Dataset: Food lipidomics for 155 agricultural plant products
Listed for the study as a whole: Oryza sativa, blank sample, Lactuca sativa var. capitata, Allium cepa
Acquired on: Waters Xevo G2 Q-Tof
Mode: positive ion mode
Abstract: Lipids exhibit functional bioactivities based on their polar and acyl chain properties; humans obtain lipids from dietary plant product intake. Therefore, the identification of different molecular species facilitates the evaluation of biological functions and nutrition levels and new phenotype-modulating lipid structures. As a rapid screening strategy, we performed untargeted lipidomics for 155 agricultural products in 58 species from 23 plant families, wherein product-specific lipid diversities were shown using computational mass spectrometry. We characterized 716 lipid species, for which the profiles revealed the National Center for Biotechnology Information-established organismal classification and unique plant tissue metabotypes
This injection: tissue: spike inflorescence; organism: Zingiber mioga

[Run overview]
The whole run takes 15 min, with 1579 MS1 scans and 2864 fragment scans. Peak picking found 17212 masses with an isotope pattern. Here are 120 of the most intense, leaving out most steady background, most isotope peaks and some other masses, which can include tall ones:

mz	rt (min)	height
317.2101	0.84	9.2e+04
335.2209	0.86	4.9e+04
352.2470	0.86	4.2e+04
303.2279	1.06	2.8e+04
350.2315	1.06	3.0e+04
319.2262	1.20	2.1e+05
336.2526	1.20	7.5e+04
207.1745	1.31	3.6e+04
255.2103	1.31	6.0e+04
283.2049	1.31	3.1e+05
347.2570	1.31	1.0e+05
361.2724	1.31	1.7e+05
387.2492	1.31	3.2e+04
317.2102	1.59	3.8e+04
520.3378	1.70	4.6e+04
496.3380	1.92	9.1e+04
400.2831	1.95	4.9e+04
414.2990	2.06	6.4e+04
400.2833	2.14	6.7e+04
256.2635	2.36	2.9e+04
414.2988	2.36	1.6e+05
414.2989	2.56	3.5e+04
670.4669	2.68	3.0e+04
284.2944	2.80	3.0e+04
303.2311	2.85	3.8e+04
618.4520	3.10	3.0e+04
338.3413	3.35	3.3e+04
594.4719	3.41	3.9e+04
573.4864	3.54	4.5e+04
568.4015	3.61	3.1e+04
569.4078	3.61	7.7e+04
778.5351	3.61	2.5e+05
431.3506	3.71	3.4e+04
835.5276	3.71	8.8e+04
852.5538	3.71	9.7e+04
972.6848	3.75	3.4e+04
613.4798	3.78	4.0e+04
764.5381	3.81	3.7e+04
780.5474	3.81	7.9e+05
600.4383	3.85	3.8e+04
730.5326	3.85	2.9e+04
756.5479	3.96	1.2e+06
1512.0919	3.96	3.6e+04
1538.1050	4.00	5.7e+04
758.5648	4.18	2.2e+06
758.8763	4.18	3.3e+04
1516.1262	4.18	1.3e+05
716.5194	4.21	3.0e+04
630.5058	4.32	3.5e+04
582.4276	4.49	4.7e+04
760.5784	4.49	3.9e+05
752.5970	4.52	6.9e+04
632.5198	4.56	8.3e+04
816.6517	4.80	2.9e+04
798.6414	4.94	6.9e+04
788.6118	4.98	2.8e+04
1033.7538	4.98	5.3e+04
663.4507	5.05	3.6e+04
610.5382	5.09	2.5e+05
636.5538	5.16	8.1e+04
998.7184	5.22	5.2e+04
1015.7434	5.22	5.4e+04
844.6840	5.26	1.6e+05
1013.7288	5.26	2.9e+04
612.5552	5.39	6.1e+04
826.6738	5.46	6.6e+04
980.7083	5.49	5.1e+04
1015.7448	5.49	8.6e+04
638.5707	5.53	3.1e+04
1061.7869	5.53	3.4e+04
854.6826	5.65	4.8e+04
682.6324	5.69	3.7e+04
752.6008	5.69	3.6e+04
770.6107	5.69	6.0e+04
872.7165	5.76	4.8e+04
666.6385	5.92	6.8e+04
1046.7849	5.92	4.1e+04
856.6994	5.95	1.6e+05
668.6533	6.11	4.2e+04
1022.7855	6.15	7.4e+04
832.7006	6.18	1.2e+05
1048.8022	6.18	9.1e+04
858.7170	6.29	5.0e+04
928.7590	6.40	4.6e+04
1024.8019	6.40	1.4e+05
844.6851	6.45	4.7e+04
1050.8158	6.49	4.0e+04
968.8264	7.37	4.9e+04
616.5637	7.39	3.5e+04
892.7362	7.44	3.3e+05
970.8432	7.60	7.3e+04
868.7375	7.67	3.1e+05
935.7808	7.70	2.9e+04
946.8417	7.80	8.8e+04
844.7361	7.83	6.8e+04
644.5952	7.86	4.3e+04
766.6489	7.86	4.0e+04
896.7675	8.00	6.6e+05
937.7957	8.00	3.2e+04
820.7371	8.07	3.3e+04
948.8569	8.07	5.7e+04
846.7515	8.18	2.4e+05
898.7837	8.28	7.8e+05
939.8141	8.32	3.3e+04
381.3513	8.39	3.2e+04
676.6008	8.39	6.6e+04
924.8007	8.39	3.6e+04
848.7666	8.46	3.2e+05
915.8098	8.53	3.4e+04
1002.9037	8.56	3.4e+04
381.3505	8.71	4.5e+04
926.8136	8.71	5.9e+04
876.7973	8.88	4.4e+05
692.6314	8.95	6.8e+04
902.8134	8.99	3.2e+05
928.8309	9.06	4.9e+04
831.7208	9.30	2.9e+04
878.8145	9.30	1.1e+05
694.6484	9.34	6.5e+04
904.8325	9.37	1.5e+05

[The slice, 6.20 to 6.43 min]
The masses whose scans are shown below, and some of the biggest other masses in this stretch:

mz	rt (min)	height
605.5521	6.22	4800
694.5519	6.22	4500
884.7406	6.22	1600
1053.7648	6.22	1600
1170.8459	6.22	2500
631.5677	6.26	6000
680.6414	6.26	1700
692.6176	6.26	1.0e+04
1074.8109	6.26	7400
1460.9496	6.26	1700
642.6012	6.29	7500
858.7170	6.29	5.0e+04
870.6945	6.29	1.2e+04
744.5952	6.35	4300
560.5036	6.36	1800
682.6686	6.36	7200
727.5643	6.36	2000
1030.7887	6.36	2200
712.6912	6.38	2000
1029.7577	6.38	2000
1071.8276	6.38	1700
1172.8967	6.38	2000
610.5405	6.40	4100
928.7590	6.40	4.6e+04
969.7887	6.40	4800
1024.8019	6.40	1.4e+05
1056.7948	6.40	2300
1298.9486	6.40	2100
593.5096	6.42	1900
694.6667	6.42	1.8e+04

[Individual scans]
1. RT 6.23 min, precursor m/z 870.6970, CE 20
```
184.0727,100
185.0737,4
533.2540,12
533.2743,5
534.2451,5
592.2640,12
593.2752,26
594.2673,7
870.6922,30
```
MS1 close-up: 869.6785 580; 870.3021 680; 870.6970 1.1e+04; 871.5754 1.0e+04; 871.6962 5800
[M+H]+ of PC 42:2, C50H96NO8P.
Annotated peaks: 184.0727: C5H15NO4P+; 870.6922: precursor

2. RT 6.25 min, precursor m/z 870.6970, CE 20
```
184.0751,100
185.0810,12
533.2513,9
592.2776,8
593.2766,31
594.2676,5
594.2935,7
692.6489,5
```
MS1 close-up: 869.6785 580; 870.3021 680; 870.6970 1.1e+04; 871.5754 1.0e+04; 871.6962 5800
[M+H]+ of PC 42:2, C50H96NO8P.
Annotated peaks: 184.0751: C12H10NO+

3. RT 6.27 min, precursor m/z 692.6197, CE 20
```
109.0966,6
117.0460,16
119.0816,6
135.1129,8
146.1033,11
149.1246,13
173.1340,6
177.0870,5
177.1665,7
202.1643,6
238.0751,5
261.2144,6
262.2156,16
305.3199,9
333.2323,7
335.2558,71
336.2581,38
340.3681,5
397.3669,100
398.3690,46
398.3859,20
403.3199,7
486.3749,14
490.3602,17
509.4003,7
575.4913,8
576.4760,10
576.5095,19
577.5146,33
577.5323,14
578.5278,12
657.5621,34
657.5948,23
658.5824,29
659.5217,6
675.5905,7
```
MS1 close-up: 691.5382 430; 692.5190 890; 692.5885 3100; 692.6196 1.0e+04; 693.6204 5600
By mass alone: 135.1129 C5H15N2O2+, 119.0816 C4H11N2O2+.

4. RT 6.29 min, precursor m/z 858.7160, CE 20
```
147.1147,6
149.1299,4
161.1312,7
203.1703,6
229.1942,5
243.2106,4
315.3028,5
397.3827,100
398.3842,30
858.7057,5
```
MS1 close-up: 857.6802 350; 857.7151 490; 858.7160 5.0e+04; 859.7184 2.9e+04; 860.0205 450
Likely formula C53H92O7 ([M+NH4]+, ion C53H96NO7+). Likely class: Steroids and steroid derivatives. This scan alone may not settle the call.
Annotated peaks: 229.1942: C17H25+; 243.2106: C18H27+; 315.3028: C23H39+; 397.3827: C29H49+

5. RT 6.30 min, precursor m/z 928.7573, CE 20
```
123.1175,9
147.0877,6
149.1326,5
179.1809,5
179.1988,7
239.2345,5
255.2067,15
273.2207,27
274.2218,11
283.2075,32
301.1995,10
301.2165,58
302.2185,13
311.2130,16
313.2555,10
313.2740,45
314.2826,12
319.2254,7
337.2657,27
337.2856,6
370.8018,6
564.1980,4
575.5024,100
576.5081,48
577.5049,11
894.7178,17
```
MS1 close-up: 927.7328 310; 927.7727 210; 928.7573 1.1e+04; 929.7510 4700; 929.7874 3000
Best ion formula, uncertain: C57H102NO8+.
Annotated peaks: 123.1175: C9H15+; 149.1326: C11H17+; 273.2207: C19H29O+; 301.1995: C16H29O5+; 301.2165: C20H29O2+; 313.2740: C19H37O3+; 314.2826: C22H36N+; 319.2254: C20H31O3+; 575.5024: C37H67O4+; 894.7178: C56H96NO7+

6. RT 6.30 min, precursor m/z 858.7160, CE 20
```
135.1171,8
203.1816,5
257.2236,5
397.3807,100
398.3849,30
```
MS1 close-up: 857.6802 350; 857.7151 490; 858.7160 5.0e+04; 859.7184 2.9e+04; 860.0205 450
Likely formula C53H92O7 ([M+NH4]+, ion C53H96NO7+). This scan alone may not settle the call.
Annotated peaks: 135.1171: C10H15+; 397.3807: C29H49+

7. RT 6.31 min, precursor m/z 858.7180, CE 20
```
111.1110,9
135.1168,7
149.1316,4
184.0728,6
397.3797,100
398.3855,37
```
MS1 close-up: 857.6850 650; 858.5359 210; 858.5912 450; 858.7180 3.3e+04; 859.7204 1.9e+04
The ion is C53H96NO7+. This scan alone may not settle the call.

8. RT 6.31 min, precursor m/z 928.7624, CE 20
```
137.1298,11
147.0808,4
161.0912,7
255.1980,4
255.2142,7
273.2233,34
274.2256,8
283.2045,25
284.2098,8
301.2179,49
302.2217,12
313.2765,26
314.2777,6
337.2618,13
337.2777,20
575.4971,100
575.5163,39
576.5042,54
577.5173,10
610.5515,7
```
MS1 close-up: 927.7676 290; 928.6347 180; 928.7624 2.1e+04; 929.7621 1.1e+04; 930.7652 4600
The ion is C57H102NO8+. This scan alone may not settle the call.

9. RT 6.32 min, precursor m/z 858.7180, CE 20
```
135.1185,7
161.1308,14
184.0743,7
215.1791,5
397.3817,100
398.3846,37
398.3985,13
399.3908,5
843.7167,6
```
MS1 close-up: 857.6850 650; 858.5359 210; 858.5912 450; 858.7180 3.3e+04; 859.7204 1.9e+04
Likely formula C53H92O7 ([M+NH4]+, ion C53H96NO7+). Likely class: Steroids and steroid derivatives. This scan alone may not settle the call.
Annotated peaks: 215.1791: C16H23+; 397.3817: C29H49+; 398.3985: C25H52NO2+

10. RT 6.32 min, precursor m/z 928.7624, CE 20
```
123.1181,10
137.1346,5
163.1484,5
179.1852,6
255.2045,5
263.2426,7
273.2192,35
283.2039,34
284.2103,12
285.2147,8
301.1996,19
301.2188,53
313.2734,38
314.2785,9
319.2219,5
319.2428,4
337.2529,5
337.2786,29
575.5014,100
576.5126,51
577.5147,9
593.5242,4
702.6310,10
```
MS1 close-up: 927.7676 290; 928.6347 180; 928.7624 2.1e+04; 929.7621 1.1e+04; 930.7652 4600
The ion is C57H102NO8+. Likely class: Glycerolipids. This scan alone may not settle the call.
Annotated peaks: 163.1484: C12H19+; 301.1996: C16H29O5+; 313.2734: C19H37O3+; 319.2428: C24H31+; 337.2529: C24H33O+; 575.5014: C37H67O4+; 576.5126: C40H66NO+

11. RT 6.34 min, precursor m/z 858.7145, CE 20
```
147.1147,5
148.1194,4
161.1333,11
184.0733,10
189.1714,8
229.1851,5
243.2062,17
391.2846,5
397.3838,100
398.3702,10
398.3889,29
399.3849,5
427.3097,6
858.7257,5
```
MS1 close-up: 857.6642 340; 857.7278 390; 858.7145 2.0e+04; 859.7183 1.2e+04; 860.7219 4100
[M+NH4]+ of C53H92O7; a weak lead is Sitoindoside II, CCCCCCCCC=CCCCCCCCC(=O)OCC1OC(OC2CCC3(C)C(=CCC4C3CCC3(C)C(C(C)CCC(CC)C(C)C)CCC43)C2)C(O)C(O)C1O or something close to it. Likely class: Steroids and steroid derivatives.
Annotated peaks: 161.1333: C12H17+; 391.2846: C24H39O4+; 397.3838: C29H49+; 399.3849: C25H51O3+; 858.7257: precursor

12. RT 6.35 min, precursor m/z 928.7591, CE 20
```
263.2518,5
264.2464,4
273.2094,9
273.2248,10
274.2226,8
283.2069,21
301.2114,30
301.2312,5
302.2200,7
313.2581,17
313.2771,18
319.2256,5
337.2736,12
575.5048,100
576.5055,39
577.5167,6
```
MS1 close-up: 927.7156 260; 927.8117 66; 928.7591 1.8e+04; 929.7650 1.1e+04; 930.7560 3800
Best ion formula, uncertain: C57H102NO8+.
Annotated peaks: 283.2069: C20H27O+; 313.2771: C22H35N+•; 319.2256: C20H31O3+; 337.2736: C21H37O3+; 575.5048: C37H67O4+; 577.5167: C37H69O4+

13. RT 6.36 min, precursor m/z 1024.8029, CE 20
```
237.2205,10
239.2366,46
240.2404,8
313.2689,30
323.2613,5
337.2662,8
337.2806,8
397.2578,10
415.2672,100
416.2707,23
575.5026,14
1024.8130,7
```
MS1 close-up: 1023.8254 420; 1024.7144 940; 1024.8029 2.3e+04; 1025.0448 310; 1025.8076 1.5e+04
[M+NH4]+ of C59H106O12; a weak lead is CCCCCC=CCC=CCCCCCCCC(=O)OCC(COC1OC(C(=O)O)C(O)C(O)C1OC(=O)CCCCCCCCCCCCCCC)OC(=O)CCCCCCCCCCCCCCC or something close to it. Likely class: Organooxygen compounds.
Annotated peaks: 237.2205: C16H29O+; 239.2366: C16H31O+; 397.2578: C22H37O6+; 415.2672: C22H39O7+; 575.5026: C37H67O4+; 1024.8130: precursor

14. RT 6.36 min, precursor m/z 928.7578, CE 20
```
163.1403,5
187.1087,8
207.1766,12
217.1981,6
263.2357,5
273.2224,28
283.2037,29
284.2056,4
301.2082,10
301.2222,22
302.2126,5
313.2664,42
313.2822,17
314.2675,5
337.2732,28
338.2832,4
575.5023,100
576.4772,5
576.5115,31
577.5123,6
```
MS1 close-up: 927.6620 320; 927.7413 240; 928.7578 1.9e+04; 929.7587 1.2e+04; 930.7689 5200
Best ion formula, uncertain: C57H102NO8+.
Annotated peaks: 263.2357: C18H31O+; 273.2224: C19H29O+; 302.2126: C19H28NO2+; 337.2732: C21H37O3+; 338.2832: C24H36N+; 575.5023: C37H67O4+

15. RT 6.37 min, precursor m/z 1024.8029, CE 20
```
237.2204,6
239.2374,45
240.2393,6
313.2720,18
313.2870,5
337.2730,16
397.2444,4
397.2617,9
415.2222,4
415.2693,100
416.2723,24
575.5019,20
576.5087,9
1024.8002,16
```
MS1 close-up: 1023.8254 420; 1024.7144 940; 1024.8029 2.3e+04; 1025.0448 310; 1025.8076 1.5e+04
[M+NH4]+ of C59H106O12; a weak lead is CCCCCC=CCC=CCCCCCCCC(=O)OCC(COC1OC(C(=O)O)C(O)C(O)C1OC(=O)CCCCCCCCCCCCCCC)OC(=O)CCCCCCCCCCCCCCC or something close to it. Likely class: Organooxygen compounds.
Annotated peaks: 237.2204: C16H29O+; 239.2374: C16H31O+; 313.2720: C19H37O3+; 337.2730: C21H37O3+; 397.2444: C18H37O9+; 415.2693: C22H39O7+; 575.5019: C37H67O4+; 1024.8002: precursor

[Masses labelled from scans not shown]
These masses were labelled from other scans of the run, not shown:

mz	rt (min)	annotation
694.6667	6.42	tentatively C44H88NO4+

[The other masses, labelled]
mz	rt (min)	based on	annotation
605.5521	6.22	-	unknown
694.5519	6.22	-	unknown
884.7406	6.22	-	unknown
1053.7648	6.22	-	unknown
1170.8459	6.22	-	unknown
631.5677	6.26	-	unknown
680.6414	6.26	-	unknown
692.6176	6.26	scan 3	unknown
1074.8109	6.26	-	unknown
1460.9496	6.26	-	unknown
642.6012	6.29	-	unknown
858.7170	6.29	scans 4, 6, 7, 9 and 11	tentatively Sitoindoside II or an isomer, C53H92O7 [M+NH4]+
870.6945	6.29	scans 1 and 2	PC 42:2, C50H96NO8P [M+H]+
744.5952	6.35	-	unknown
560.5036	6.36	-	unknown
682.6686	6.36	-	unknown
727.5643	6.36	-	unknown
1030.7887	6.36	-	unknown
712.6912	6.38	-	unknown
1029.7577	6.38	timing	probably [M+Na]+ of the molecule that gives 1024.8019 (C59H106O12)
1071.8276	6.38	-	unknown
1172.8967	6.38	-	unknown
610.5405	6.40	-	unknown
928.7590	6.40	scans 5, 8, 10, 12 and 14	tentatively C57H102NO8+
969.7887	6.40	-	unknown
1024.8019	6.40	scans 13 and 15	tentatively CCCCCC=CCC=CCCCCCCCC(=O)OCC(COC1OC(C(=O)O)C(O)C(O)C1OC(=O)CCCCCCCCCCCCCCC)OC(=O)CCCCCCCCCCCCCCC or an isomer, C59H106O12 [M+NH4]+
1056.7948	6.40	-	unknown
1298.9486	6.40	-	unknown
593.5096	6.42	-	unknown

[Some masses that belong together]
- At 6.40 min, 2 masses probably come from one molecule, tentatively CCCCCC=CCC=CCCCCCCCC(=O)OCC(COC1OC(C(=O)O)C(O)C(O)C1OC(=O)CCCCCCCCCCCCCCC)OC(=O)CCCCCCCCCCCCCCC or an isomer (C59H106O12): 1024.8019 [M+NH4]+ and 1029.7577 [M+Na]+.